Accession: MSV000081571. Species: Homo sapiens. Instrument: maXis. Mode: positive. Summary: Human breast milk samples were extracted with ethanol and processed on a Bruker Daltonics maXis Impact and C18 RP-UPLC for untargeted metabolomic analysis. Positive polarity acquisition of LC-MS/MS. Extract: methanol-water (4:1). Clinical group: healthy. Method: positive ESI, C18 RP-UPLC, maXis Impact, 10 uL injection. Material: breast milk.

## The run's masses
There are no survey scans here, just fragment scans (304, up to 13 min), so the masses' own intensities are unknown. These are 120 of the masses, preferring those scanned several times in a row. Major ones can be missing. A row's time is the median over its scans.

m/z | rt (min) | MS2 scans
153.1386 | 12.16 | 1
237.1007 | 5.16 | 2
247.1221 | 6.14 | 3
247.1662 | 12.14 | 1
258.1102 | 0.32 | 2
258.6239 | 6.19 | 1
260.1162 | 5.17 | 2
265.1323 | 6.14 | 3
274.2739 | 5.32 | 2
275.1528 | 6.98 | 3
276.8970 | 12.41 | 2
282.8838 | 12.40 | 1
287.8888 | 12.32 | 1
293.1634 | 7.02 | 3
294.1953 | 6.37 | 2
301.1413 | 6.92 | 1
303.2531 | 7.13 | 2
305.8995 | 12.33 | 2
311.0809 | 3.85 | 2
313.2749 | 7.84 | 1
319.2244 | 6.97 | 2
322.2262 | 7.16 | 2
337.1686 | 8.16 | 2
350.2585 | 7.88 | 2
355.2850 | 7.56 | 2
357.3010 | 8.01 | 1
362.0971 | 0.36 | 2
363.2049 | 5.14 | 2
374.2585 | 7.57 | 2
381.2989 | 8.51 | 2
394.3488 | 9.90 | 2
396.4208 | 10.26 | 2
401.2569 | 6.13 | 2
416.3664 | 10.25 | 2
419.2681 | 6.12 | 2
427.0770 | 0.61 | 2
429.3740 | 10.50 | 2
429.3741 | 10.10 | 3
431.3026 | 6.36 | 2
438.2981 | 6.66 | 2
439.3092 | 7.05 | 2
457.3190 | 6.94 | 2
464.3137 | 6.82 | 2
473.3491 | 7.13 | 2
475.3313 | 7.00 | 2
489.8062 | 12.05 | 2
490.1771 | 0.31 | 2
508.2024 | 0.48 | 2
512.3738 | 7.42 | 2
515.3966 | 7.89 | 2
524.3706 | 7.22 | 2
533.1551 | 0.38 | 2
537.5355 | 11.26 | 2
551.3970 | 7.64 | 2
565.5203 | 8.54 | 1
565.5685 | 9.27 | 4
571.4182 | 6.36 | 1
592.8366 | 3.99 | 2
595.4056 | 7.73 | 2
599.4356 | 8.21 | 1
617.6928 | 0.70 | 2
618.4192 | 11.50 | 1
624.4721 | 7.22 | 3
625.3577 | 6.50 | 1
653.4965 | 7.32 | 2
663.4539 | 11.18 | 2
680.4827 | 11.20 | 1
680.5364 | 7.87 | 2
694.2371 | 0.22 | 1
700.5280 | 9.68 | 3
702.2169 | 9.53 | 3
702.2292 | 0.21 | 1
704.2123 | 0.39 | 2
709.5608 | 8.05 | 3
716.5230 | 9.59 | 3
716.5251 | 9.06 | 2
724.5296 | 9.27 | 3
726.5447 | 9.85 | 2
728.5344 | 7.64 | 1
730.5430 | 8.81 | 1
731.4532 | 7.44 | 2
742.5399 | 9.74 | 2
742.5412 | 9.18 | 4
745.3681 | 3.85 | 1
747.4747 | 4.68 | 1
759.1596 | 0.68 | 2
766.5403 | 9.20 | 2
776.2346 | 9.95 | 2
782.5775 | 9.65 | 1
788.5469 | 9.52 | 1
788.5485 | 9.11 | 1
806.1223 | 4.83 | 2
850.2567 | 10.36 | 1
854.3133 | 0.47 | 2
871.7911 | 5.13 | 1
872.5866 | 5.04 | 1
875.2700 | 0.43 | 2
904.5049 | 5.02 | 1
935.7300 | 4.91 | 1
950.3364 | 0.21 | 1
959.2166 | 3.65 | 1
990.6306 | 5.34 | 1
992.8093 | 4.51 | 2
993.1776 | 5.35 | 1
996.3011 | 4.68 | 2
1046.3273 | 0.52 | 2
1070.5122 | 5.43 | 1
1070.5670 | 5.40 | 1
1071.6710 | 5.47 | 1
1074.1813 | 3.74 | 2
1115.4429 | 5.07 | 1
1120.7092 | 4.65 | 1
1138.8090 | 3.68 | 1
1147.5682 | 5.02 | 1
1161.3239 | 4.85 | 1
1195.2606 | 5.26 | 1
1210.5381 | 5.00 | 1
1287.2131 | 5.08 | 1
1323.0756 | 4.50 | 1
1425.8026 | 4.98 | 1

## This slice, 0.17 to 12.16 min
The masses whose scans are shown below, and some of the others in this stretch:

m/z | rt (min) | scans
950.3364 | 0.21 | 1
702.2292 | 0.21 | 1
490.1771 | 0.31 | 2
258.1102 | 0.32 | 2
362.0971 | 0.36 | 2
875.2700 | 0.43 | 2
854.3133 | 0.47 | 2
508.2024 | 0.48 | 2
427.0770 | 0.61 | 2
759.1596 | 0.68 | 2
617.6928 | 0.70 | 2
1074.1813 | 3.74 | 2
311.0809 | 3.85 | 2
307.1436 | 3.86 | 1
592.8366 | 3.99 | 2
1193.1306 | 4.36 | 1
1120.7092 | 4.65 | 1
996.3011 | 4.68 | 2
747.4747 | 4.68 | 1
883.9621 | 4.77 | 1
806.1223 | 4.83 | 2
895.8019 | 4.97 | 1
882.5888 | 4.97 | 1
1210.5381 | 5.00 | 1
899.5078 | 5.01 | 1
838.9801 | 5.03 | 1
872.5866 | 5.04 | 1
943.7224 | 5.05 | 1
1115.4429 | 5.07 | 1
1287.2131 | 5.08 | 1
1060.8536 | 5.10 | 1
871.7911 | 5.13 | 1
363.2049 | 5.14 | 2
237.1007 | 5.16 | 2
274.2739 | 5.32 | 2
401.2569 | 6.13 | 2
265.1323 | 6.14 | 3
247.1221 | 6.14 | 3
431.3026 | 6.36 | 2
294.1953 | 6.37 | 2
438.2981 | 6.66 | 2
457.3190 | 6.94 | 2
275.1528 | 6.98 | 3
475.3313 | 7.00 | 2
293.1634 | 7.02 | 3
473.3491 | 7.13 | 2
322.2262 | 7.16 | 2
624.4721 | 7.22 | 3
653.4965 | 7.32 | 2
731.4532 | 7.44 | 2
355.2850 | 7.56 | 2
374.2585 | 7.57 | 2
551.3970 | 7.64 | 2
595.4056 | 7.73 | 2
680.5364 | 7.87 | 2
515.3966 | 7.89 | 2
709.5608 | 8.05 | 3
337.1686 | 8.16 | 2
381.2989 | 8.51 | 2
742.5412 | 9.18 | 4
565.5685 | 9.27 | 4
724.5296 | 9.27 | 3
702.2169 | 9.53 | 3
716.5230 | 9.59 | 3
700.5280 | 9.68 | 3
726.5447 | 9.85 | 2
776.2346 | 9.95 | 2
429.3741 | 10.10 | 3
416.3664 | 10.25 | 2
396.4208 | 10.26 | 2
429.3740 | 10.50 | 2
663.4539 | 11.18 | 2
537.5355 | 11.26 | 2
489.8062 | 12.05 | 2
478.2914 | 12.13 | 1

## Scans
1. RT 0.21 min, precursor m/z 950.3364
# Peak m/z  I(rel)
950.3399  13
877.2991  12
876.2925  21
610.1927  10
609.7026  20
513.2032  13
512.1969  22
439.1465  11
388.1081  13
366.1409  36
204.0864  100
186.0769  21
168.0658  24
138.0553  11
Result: Tentative composition C37H60NO27+. Likely class: Organooxygen compounds.
Structure candidates for C37H59NO27 [M+H]+, most likely first:
CC(=O)NC1C2OC(CO)C(O)C1OC1OC(C)C(OC3OC(C)C(O)C(OC4OC(C)C(O)C(O2)C4O)C3OC2OC(C(=O)O)C(OC3OC(CO)C(O)C3O)C(O)C2O)C(O)C1O (16%)
none of these (84%)

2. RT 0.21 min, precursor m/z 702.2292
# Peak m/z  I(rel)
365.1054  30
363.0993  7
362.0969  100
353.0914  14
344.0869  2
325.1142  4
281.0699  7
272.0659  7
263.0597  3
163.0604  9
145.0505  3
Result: Formula candidates: C36H36N3O12+ 0.10. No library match.

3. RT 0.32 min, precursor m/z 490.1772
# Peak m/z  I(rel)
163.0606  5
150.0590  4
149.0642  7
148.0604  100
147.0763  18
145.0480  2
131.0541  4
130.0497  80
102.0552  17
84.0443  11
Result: Likely magnesium adduct ion: MgC17H30N4O11+.

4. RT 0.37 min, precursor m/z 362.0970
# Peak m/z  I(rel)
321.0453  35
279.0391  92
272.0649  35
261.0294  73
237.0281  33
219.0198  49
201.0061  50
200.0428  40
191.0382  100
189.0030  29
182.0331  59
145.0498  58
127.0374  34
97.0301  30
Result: Neutral losses: C6H12O6 to 182.0331. No confident formula. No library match.

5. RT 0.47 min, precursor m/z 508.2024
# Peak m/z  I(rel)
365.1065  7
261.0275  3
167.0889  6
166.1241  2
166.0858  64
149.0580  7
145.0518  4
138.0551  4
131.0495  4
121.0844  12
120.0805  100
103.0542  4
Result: Tentative composition C21H34NO13+. This ion alone may not settle the call.

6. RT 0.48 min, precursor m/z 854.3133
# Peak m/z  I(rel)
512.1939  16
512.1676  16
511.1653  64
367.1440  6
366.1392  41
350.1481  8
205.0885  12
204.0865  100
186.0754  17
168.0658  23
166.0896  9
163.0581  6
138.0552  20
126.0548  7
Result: C32H56NO25+; most likely C32H55NO25 as [M+H]+. No structure assigned. Likely class: Organooxygen compounds. This scan alone may not settle the call.
Structure candidates for C32H55NO25 [M+H]+, most likely first:
CC(=O)NC1C(OC2C(CO)OC(OC3C(CO)OC(O)C(O)C3O)C(O)C2O)OC(CO)C(OC2OC(CO)C(O)C(O)C2O)C1OC1OC(C)C(O)C(O)C1O (5%)
Glycan LNFP III, CC(=O)NC1C(OC2C(O)C(CO)OC(OC3C(CO)OC(O)C(O)C3O)C2O)OC(CO)C(OC2OC(CO)C(O)C(O)C2O)C1OC1OC(C)C(O)C(O)C1O (5%)
Glycan LNFP I, CC(=O)NC1C(OC2C(O)C(CO)OC(OC3C(CO)OC(O)C(O)C3O)C2O)OC(CO)C(O)C1OC1OC(CO)C(O)C(O)C1OC1OC(C)C(O)C(O)C1O (4%)
Lacto-N-fucopentaose-2, CC(=O)NC1C(OC2C(O)C(CO)OC(OC(C(O)CO)C(O)C(O)C=O)C2O)OC(CO)C(OC2OC(C)C(O)C(O)C2O)C1OC1OC(CO)C(O)C(O)C1O (4%)
CC(=O)NC1C(OC2C(O)C(CO)OC(OC3C(CO)OC(O)C(O)C3O)C2O)OC(CO)C(OC2OC(C)C(O)C(O)C2O)C1OC1OC(CO)C(O)C(O)C1O (3%)
none of these (79%)

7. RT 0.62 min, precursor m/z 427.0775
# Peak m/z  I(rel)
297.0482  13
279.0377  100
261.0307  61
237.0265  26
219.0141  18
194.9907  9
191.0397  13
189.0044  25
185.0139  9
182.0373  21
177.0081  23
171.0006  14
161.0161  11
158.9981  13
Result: No confident formula. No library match.

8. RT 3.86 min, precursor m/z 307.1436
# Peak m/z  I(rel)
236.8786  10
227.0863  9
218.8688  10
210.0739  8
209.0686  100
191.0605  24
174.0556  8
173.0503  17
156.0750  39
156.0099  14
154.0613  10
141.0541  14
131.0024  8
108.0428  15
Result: Tentative composition C19H19N2O2+. Some main peaks are unassigned, so the spectrum may be mixed.

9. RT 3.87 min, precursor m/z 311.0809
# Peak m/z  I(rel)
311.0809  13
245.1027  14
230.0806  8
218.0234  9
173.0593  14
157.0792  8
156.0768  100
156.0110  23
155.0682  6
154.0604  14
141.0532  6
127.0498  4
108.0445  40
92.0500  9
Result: Likely Sulfadimethoxine, COc1cc(NS(=O)(=O)c2ccc(N)cc2)nc(OC)n1 (C12H14N4O4S, [M+H]+). Likely class: Benzene and substituted derivatives.
Structure candidates for C12H14N4O4S [M+H]+, most likely first:
Sulfadimethoxine, COc1cc(NS(=O)(=O)c2ccc(N)cc2)nc(OC)n1 (78%)
sulphamoprine, COc1cc(OC)nc(NS(=O)(=O)c2ccc(N)cc2)n1 (9%)
Sulfadoxine, COc1ncnc(NS(=O)(=O)c2ccc(N)cc2)c1OC (5%)
none of these (8%)

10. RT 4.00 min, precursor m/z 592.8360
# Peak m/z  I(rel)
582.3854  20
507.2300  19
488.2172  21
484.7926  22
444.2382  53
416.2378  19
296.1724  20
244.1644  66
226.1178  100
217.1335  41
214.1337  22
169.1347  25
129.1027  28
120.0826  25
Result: Low-mass fragments fit 129.1027 C6H13N2O+. No confident formula. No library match.

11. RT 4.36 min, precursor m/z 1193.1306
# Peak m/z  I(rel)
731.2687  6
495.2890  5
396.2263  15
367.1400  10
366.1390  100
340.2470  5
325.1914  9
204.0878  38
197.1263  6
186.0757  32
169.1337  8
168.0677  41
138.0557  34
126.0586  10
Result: Low-mass fragments fit 169.1337 C9H17N2O+, 138.0557 C7H8NO2+. No confident formula. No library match.

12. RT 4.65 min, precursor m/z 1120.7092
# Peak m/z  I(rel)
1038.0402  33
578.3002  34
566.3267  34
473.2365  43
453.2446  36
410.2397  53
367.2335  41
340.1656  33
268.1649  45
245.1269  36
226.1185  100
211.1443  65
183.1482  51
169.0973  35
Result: Low-mass fragments fit 169.0973 C8H13N2O2+. No confident formula. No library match.

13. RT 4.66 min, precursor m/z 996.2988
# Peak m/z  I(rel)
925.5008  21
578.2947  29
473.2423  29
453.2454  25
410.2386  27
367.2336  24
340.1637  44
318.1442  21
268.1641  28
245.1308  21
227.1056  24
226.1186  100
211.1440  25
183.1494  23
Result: No confident formula. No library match.

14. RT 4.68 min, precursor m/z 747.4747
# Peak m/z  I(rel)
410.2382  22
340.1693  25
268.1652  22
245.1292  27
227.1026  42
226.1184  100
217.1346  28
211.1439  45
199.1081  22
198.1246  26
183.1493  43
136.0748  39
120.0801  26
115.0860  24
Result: Low-mass fragments fit 120.0801 C8H10N+, 115.0860 C5H11N2O+. Often a marker: 120.0801 (phenylalanine immonium); isomers are possible. No confident formula. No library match.

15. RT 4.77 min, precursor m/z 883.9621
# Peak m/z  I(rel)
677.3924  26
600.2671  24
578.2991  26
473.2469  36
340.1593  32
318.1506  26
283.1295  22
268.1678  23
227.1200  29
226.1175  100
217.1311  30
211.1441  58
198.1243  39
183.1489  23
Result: No confident formula. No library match.

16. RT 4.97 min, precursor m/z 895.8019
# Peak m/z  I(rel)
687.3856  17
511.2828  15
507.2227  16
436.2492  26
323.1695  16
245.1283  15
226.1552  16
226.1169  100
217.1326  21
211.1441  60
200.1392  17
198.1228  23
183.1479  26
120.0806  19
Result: Low-mass fragments fit 120.0806 C8H10N+. Often a marker: 120.0806 (phenylalanine immonium); isomers are possible. No confident formula. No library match.

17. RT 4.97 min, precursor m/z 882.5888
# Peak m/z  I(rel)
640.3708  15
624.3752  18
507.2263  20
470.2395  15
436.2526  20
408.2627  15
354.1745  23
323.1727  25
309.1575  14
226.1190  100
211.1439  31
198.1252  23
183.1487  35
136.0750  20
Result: No confident formula. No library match.

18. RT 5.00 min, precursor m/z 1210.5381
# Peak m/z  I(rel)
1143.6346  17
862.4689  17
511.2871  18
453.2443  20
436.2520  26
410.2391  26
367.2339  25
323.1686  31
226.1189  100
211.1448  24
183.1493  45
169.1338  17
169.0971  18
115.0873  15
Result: Low-mass fragments fit 169.1338 C9H17N2O+, 115.0873 C5H11N2O+. No confident formula. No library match.

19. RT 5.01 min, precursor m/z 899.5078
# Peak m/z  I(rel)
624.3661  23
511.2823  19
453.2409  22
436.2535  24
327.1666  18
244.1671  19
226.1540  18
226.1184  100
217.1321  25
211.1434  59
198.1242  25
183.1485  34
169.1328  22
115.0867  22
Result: Low-mass fragments fit 115.0867 C5H11N2O+. No confident formula. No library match.

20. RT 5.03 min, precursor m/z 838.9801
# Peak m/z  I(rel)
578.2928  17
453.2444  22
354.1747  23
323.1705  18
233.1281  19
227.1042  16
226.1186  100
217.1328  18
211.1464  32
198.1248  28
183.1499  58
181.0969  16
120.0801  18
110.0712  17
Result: Low-mass fragments fit 120.0801 C8H10N+, 110.0712 C5H8N3+. Often a marker: 120.0801 (phenylalanine immonium), 110.0712 (histidine immonium); isomers are possible. No confident formula. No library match.

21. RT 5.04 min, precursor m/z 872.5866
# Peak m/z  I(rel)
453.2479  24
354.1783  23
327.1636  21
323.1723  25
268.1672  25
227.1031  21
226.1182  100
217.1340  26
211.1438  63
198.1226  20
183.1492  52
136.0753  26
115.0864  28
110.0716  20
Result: Low-mass fragments fit 115.0864 C5H11N2O+. No confident formula. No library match.

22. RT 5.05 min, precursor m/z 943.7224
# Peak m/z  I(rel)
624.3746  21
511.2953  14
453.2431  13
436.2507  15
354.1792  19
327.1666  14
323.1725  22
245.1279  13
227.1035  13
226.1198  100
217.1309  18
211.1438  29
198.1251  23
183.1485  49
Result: No confident formula. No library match.

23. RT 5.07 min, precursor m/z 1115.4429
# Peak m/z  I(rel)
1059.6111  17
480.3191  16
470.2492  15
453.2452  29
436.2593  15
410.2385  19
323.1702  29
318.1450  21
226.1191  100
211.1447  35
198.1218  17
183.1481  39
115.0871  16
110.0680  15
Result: Low-mass fragments fit 115.0871 C5H11N2O+. No confident formula. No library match.

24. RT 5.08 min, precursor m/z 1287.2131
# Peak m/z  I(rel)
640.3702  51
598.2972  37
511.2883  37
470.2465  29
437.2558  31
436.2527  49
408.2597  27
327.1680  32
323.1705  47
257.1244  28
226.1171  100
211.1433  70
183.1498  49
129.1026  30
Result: Low-mass fragments fit 129.1026 C6H13N2O+. No confident formula. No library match.

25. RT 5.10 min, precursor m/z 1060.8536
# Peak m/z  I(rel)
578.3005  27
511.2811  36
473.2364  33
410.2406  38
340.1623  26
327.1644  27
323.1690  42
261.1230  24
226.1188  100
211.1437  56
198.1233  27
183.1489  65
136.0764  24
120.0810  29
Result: Low-mass fragments fit 136.0764 C8H10NO+, 120.0810 C8H10N+. Often a marker: 136.0764 (tyrosine immonium), 120.0810 (phenylalanine immonium); isomers are possible. No confident formula. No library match.

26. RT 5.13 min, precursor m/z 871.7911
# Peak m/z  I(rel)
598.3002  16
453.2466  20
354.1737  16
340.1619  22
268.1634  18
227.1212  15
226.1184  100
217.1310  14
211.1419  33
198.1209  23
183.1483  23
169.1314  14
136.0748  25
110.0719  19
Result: No confident formula. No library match.

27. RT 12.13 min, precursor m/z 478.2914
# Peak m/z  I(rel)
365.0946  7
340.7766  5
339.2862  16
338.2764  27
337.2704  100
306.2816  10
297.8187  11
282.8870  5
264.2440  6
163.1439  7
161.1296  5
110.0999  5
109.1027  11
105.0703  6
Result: The ion is C23H45NO7P+.

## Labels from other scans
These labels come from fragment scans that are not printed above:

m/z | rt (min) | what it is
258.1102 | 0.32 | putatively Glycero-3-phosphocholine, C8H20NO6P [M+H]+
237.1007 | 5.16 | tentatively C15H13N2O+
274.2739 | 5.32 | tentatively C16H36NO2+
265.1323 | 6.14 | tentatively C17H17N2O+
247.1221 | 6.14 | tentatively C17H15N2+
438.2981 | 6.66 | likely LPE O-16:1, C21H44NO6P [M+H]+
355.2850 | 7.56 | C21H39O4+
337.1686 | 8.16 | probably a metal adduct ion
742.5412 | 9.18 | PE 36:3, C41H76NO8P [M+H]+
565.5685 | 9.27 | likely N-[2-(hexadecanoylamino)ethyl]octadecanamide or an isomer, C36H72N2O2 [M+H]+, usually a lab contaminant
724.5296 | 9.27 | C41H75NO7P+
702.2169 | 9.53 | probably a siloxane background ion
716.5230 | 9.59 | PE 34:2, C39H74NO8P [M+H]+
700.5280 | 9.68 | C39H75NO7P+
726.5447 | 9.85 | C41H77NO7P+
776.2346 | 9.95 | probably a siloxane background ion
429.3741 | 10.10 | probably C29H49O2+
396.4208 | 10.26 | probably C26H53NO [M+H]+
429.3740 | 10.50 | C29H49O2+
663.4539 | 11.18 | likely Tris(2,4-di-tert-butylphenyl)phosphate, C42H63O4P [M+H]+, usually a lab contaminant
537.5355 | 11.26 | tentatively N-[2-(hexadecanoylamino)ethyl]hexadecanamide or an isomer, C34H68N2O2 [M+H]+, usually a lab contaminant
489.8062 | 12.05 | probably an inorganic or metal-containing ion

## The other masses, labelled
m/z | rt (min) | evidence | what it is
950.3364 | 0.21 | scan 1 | tentatively C37H60NO27+
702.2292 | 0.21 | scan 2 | no label
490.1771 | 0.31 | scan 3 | probably a magnesium adduct ion
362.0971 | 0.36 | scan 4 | no label
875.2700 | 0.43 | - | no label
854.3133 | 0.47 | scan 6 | probably C32H55NO25 [M+H]+
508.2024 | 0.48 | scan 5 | tentatively C21H34NO13+
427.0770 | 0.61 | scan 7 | no label
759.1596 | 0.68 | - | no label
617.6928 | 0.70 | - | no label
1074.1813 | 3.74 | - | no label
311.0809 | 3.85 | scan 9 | likely Sulfadimethoxine, C12H14N4O4S [M+H]+, often an added standard
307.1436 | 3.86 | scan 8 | tentatively C19H19N2O2+ (the spectrum may be mixed)
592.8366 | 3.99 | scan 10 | no label
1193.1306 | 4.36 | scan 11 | no label
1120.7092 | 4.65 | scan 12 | no label
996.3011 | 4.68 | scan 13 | no label
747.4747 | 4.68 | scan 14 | no label
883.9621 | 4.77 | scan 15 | no label
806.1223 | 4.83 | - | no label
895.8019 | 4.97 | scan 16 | no label
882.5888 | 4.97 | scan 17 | no label
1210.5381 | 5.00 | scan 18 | no label
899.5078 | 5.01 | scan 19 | no label
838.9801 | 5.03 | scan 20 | no label
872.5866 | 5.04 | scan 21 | no label
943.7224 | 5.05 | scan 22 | no label
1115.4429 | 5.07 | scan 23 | no label
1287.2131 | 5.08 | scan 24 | no label
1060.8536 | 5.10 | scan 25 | no label
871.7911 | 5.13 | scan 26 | no label
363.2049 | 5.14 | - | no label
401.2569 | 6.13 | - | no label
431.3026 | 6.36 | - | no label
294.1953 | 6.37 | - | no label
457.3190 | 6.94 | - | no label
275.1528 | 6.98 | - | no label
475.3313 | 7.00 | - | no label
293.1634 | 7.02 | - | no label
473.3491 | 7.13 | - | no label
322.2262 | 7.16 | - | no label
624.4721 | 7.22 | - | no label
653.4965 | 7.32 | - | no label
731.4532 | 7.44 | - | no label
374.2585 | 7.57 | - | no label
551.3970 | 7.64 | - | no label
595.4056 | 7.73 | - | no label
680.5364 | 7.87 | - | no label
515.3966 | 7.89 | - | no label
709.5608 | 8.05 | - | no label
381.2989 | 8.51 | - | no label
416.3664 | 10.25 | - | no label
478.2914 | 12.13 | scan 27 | probably C23H45NO7P+